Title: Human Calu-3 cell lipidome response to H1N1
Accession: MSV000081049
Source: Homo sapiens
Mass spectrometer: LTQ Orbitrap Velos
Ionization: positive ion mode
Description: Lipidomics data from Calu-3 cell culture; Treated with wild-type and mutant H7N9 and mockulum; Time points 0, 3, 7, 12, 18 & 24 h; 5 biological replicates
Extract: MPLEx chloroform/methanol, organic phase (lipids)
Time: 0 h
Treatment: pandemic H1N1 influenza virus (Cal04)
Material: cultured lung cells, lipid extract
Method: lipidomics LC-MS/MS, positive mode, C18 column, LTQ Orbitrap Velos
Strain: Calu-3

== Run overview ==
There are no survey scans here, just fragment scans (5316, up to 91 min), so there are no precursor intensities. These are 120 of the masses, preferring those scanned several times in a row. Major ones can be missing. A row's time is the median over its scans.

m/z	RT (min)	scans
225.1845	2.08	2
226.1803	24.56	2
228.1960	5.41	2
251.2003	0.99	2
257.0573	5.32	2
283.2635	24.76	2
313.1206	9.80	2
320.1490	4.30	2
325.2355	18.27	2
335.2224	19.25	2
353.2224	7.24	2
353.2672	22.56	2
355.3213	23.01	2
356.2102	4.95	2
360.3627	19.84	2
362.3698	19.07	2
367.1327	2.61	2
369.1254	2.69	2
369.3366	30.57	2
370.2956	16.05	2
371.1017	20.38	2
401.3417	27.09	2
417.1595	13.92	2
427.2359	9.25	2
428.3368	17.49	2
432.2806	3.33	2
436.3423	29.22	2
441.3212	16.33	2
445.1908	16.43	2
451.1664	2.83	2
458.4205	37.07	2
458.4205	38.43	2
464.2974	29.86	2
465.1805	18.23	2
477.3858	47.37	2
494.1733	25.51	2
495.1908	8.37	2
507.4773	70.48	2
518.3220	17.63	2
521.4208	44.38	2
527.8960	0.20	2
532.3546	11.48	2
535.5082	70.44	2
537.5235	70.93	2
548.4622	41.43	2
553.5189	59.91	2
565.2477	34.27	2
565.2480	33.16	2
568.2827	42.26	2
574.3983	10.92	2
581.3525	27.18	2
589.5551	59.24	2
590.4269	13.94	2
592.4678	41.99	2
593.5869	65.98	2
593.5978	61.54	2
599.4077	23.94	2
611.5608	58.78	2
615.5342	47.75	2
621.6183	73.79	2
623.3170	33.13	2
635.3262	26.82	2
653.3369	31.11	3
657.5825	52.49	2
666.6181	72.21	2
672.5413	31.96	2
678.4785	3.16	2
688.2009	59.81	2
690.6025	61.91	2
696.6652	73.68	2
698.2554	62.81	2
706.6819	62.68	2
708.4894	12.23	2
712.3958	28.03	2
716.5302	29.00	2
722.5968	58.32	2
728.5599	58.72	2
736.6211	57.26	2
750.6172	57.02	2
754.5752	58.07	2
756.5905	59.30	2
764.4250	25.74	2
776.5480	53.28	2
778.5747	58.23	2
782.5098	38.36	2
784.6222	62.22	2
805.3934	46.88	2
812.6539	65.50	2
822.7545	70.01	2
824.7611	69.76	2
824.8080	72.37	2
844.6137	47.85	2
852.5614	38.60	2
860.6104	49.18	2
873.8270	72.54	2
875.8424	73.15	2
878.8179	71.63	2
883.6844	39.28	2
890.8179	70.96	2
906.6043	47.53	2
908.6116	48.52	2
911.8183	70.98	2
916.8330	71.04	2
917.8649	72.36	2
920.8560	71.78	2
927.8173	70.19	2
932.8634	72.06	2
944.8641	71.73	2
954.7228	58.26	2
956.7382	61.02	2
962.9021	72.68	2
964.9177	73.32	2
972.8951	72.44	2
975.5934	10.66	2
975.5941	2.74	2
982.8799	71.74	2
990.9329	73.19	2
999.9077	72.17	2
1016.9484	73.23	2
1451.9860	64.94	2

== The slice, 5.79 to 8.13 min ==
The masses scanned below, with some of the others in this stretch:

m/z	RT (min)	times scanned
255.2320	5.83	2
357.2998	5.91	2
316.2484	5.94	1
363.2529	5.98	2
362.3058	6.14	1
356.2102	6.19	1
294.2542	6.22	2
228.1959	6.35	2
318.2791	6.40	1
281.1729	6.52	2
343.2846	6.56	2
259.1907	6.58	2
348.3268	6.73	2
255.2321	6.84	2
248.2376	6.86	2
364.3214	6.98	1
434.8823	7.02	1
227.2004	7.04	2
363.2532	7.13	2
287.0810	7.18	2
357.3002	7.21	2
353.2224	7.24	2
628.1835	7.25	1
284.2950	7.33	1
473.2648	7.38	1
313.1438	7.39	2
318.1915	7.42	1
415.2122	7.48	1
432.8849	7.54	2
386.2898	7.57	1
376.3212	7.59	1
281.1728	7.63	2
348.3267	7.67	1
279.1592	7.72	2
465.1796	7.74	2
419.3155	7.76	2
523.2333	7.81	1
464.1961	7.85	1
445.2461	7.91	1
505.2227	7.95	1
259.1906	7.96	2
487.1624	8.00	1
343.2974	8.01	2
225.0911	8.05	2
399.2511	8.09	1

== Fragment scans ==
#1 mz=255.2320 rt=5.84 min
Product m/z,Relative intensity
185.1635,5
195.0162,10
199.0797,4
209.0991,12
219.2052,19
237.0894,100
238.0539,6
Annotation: Ion formula C16H31O2+; adduct and structure open. This scan alone may not settle the call. Much of the strong signal is not assigned to this ion.

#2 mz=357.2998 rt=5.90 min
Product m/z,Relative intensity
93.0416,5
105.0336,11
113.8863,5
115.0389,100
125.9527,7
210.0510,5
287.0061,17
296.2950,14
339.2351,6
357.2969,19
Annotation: C21H41O4+; most likely C21H40O4 as [M+H]+. No structure assigned. Likely class: Fatty Acyls.
Peak formulas, by exact mass: 105.0336 C7H5O+ | 115.0389 C5H7O3+ | 357.2969 precursor

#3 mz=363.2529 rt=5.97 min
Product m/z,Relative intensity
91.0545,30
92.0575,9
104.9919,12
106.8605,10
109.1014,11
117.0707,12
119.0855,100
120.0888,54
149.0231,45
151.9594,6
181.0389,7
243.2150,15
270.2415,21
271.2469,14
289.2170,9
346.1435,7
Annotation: Ion formula C22H35O4+; adduct and structure open.
Peak formulas, by exact mass: 91.0545 C7H7+ | 109.1014 C8H13+ | 117.0707 C9H9+ | 119.0855 C9H11+ | 149.0231 C8H5O3+ | 289.2170 C19H29O2+ (C3H6O2 lost)

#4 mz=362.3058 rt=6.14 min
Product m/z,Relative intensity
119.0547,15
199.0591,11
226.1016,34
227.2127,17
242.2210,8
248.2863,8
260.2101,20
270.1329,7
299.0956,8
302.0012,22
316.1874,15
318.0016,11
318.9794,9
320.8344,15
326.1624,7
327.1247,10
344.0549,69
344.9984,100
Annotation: Ion formula probably C23H40NO2+.

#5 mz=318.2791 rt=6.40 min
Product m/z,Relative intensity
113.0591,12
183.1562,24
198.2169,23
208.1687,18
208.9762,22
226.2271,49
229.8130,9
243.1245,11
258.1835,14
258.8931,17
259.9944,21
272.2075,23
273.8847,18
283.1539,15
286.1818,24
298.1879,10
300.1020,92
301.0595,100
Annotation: Ion formula probably C21H36NO+.

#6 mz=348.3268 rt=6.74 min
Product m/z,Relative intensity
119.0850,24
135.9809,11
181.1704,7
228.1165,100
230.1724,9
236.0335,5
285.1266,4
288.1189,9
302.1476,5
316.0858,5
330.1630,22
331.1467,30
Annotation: Ion formula C23H42NO+; adduct and structure open. This scan alone may not settle the call.

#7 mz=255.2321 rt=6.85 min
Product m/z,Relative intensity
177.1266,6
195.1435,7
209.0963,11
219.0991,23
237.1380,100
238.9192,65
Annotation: Ion formula probably C16H31O2+. Much of the strong signal is not assigned to this ion.

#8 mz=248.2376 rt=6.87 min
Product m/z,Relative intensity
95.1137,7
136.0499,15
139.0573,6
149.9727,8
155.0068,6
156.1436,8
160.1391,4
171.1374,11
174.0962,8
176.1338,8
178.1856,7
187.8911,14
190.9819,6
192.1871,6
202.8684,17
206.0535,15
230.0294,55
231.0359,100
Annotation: Ion formula C17H30N+; adduct and structure open. This scan alone may not settle the call. Much of the strong signal is not assigned to this ion.

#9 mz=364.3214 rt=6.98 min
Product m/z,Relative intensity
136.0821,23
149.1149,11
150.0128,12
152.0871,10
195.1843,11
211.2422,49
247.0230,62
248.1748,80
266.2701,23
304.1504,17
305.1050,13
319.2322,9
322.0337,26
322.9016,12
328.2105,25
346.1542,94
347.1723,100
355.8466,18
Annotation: Ion formula probably C23H42NO2+.

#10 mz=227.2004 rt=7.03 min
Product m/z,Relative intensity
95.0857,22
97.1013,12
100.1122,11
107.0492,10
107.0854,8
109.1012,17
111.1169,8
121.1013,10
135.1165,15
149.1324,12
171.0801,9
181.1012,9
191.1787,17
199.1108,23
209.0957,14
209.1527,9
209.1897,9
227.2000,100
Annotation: C14H27O2+; most likely C14H26O2 as [M+H]+. No structure assigned.

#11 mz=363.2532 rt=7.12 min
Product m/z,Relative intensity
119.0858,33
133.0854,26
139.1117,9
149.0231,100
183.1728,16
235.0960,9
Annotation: Tentatively Diheptyl phthalate, CCCCCCCOC(=O)c1ccccc1C(=O)OCCCCCCC or a related isomer (C22H34O4, [M+H]+). Likely class: Benzene and substituted derivatives.
Peak formulas, by exact mass: 119.0858 C9H11+ | 139.1117 C9H15O+ | 149.0231 C8H5O3+ | 235.0960 C13H15O4+
Possible structures for C22H34O4 [M+H]+ (probability): Diheptyl phthalate, CCCCCCCOC(=O)c1ccccc1C(=O)OCCCCCCC (0.30) | Diisoheptyl phthalate, CC(C)CCCCOC(=O)c1ccccc1C(=O)OCCCCC(C)C (0.06) | none of these (0.64)

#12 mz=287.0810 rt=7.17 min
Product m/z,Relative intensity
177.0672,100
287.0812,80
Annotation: Ion formula probably C9H21O6P2+.
Peak formulas, by exact mass: 177.0672 C7H14O3P+ | 287.0812 precursor
Possible structures for C9H20O6P2 [M+H]+ (probability): CCC1(COP(C)(=O)OC)COP(C)(=O)OC1 (0.29) | none of these (0.71)

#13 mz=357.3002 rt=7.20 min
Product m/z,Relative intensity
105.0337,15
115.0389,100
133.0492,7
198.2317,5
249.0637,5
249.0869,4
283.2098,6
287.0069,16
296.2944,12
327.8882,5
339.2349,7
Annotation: C21H41O4+; most likely C21H40O4 as [M+H]+. No structure assigned. Likely class: Fatty Acyls.
Peak formulas, by exact mass: 105.0337 C7H5O+ | 115.0389 C5H7O3+ | 133.0492 C5H9O4+

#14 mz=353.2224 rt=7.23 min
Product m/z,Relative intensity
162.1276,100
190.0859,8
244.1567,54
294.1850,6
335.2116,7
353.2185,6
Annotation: Ion formula C22H29N2O2+; adduct and structure open. Likely class: Oxazinanes.
Peak formulas, by exact mass: 162.1276 C11H16N+ | 190.0859 C11H12NO2+ | 244.1567 C15H20N2O+• | 294.1850 C20H24NO+ (C2H5NO lost) | 335.2116 C22H27N2O+ (H2O lost) | 353.2185 precursor

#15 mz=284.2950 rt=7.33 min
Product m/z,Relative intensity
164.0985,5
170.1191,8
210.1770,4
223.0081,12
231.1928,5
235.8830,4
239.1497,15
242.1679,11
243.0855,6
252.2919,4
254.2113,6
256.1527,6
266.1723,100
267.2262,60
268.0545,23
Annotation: Ion formula probably C18H38NO+. Much of the strong signal is not assigned to this ion.

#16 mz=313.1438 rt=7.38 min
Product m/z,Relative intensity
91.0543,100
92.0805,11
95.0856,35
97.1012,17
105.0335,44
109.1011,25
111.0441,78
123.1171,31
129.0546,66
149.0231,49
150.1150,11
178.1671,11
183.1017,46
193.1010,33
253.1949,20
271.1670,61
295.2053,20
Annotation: C19H21O4+; most likely C19H20O4 as [M+H]+. No structure assigned.
Peak formulas, by exact mass: 91.0543 C7H7+ | 95.0856 C7H11+ | 97.1012 C7H13+ | 105.0335 C7H5O+ | 109.1011 C8H13+ | 111.0441 C6H7O2+ | 123.1171 C9H15+ | 129.0546 C6H9O3+ | 149.0231 C8H5O3+ | 183.1017 C10H15O3+ | 193.1010 C15H13+

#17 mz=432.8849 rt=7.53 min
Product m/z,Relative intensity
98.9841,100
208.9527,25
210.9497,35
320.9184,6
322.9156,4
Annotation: Likely inorganic or metal-containing ion.

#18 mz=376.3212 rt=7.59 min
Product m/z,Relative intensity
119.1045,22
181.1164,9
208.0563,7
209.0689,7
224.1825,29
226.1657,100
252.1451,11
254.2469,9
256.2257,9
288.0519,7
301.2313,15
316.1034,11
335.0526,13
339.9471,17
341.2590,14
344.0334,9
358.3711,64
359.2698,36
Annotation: Ion formula probably C24H42NO2+.

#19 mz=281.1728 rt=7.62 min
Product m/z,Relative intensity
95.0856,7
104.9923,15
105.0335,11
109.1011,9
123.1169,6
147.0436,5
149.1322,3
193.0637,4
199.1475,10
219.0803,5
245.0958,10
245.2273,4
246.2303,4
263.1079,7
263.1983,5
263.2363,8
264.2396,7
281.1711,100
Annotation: Ion formula probably C14H26NaO4+. This spectrum alone may not be enough to confirm it.

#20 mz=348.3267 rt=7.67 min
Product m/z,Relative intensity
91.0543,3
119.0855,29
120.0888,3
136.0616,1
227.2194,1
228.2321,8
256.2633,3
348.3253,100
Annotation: Ion formula C23H42NO+; adduct and structure open. Likely class: Benzene and substituted derivatives.
Peak formulas, by exact mass: 91.0543 C7H7+ | 119.0855 C9H11+ | 228.2321 C14H30NO+ | 256.2633 C16H34NO+ (C7H8 lost) | 348.3253 precursor

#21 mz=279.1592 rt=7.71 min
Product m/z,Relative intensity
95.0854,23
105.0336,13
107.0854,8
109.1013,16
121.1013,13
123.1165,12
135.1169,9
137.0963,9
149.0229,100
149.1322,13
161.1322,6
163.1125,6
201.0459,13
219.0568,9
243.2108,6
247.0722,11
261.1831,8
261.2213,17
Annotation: C16H23O4+; most likely C16H22O4 as [M+H]+. No structure assigned. Likely class: Benzene and substituted derivatives.
Peak formulas, by exact mass: 95.0854 C7H11+ | 105.0336 C7H5O+ | 107.0854 C8H11+ | 109.1013 C8H13+ | 121.1013 C9H13+ | 123.1165 C9H15+ | 135.1169 C10H15+ | 137.0963 C9H13O+ | 149.0229 C8H5O3+ | 149.1322 C11H17+ | 161.1322 C12H17+ | 163.1125 C11H15O+
Possible structures for C16H22O4 [M+H]+ (probability): Dibutyl phthalate, CCCCOC(=O)c1ccccc1C(=O)OCCCC (0.18) | Diisobutyl phthalate, CC(C)COC(=O)c1ccccc1C(=O)OCC(C)C (0.05) | ditert-butyl benzene-1,4-dicarboxylate, CC(C)(C)OC(=O)c1ccc(C(=O)OC(C)(C)C)cc1 (0.04) | none of these (0.73)

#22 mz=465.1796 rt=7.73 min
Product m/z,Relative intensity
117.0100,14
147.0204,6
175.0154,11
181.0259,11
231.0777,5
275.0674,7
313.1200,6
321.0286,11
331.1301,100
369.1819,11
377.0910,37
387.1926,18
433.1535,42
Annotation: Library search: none. Candidate ion formulas, none certain: C20H35O8P2+, score 0.52. If right, neutral C20H34O8P2, [M+H]+. Assuming C20H35O8P2+: fragment formulas: 433.1535 C19H31O7P2+, 377.0910 C15H23O7P2+, 369.1819 C19H30O5P+, 321.0286 C11H15O7P2+, 313.1200 C15H22O5P+, 231.0777 C10H16O4P+, 181.0259 C5H10O5P+, 175.0154 C6H8O4P+, 147.0204 C5H8O3P+. Losses from the precursor: CH4O to 433.1535.

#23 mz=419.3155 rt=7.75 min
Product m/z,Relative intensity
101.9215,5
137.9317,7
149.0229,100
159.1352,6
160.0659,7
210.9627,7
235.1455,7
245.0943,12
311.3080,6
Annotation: C26H43O4+; most likely C26H42O4 as [M+H]+. No structure assigned. Likely class: Benzene and substituted derivatives.
Peak formulas, by exact mass: 149.0229 C8H5O3+
Possible structures for C26H42O4 [M+H]+ (probability): Diisononyl phthalate, CC(C)CCCCCCOC(=O)c1ccccc1C(=O)OCCCCCCC(C)C (0.18) | Octyl decyl phthalate, CCCCCCCCCCOC(=O)c1ccccc1C(=O)OCCCCCCCC (0.05) | Dinonyl phthalate, CCCCCCCCCOC(=O)c1ccccc1C(=O)OCCCCCCCCC (0.03) | none of these (0.74)

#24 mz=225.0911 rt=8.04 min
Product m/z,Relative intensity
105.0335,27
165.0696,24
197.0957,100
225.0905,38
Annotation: Ion formula C15H13O2+; adduct and structure open.
Peak formulas, by exact mass: 105.0335 C7H5O+ | 165.0696 C13H9+ (C2H4O2 lost) | 197.0957 C14H13O+ (CO lost) | 225.0905 precursor

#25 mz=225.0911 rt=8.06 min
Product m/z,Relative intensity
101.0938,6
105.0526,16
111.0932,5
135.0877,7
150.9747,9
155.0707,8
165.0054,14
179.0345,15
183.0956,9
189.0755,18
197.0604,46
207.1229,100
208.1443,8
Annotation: Ion formula C15H13O2+; adduct and structure open. This scan alone may not settle the call. Much of the strong signal is not assigned to this ion.

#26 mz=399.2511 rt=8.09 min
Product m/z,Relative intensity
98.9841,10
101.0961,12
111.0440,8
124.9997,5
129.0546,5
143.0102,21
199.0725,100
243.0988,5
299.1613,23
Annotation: Tentative: Tri(butoxyethyl)phosphate (C18H39O7P, [M+H]+), CCCCOCCOP(=O)(OCCOCCCC)OCCOCCCC, or a close isomer. Class: Organic phosphoric acids and derivatives.
Peak formulas, by exact mass: 98.9841 H4O4P+ | 101.0961 C6H13O+ | 124.9997 C2H6O4P+ | 143.0102 C2H8O5P+ | 199.0725 C6H16O5P+ | 243.0988 C8H20O6P+ | 299.1613 C12H28O6P+

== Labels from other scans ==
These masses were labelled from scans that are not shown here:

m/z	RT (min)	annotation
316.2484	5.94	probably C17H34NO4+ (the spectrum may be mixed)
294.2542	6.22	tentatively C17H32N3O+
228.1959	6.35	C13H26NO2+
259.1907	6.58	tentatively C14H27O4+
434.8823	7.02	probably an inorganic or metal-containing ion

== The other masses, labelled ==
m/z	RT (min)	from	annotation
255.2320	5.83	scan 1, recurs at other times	probably C16H31O2+ (the spectrum may be mixed) (perhaps background, or a peak's tail)
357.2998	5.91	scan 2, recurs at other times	probably C21H40O4 [M+H]+ (perhaps background, or a peak's tail)
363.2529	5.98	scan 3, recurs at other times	C22H35O4+ (perhaps background, or a peak's tail)
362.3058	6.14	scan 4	tentatively C23H40NO2+
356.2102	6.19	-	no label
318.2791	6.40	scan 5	tentatively C21H36NO+
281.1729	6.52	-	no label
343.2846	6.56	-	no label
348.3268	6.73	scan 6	probably C23H42NO+
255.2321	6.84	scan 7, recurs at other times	tentatively C16H31O2+ (the spectrum may be mixed) (perhaps background, or a peak's tail)
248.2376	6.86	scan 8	probably C17H30N+ (the spectrum may be mixed)
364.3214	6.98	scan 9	tentatively C23H42NO2+
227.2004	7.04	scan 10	probably C14H26O2 [M+H]+
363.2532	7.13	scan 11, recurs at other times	tentatively Diheptyl phthalate or an isomer, C22H34O4 [M+H]+, usually a lab contaminant (perhaps background, or a peak's tail)
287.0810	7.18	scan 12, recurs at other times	tentatively C9H21O6P2+ (perhaps background, or a peak's tail)
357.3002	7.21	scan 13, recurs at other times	probably C21H40O4 [M+H]+ (perhaps background, or a peak's tail)
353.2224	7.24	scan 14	C22H29N2O2+
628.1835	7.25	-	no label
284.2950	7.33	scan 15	tentatively C18H38NO+ (the spectrum may be mixed)
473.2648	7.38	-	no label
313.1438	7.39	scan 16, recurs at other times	probably C19H20O4 [M+H]+ (perhaps background, or a peak's tail)
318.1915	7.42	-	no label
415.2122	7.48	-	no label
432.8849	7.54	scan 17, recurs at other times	probably an inorganic or metal-containing ion (perhaps background, or a peak's tail)
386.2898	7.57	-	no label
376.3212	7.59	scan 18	tentatively C24H42NO2+
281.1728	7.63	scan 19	tentatively C14H26NaO4+
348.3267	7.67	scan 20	C23H42NO+
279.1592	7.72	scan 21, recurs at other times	probably C16H22O4 [M+H]+ (perhaps background, or a peak's tail)
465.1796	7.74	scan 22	no label
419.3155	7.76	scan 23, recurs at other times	probably C26H42O4 [M+H]+ (perhaps background, or a peak's tail)
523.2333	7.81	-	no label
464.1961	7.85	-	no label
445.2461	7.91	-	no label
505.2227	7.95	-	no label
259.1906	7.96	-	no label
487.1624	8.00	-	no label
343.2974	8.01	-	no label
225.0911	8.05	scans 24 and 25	C15H13O2+
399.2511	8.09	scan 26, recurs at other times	tentatively Tri(butoxyethyl)phosphate or an isomer, C18H39O7P [M+H]+, usually a lab contaminant (perhaps background, or a peak's tail)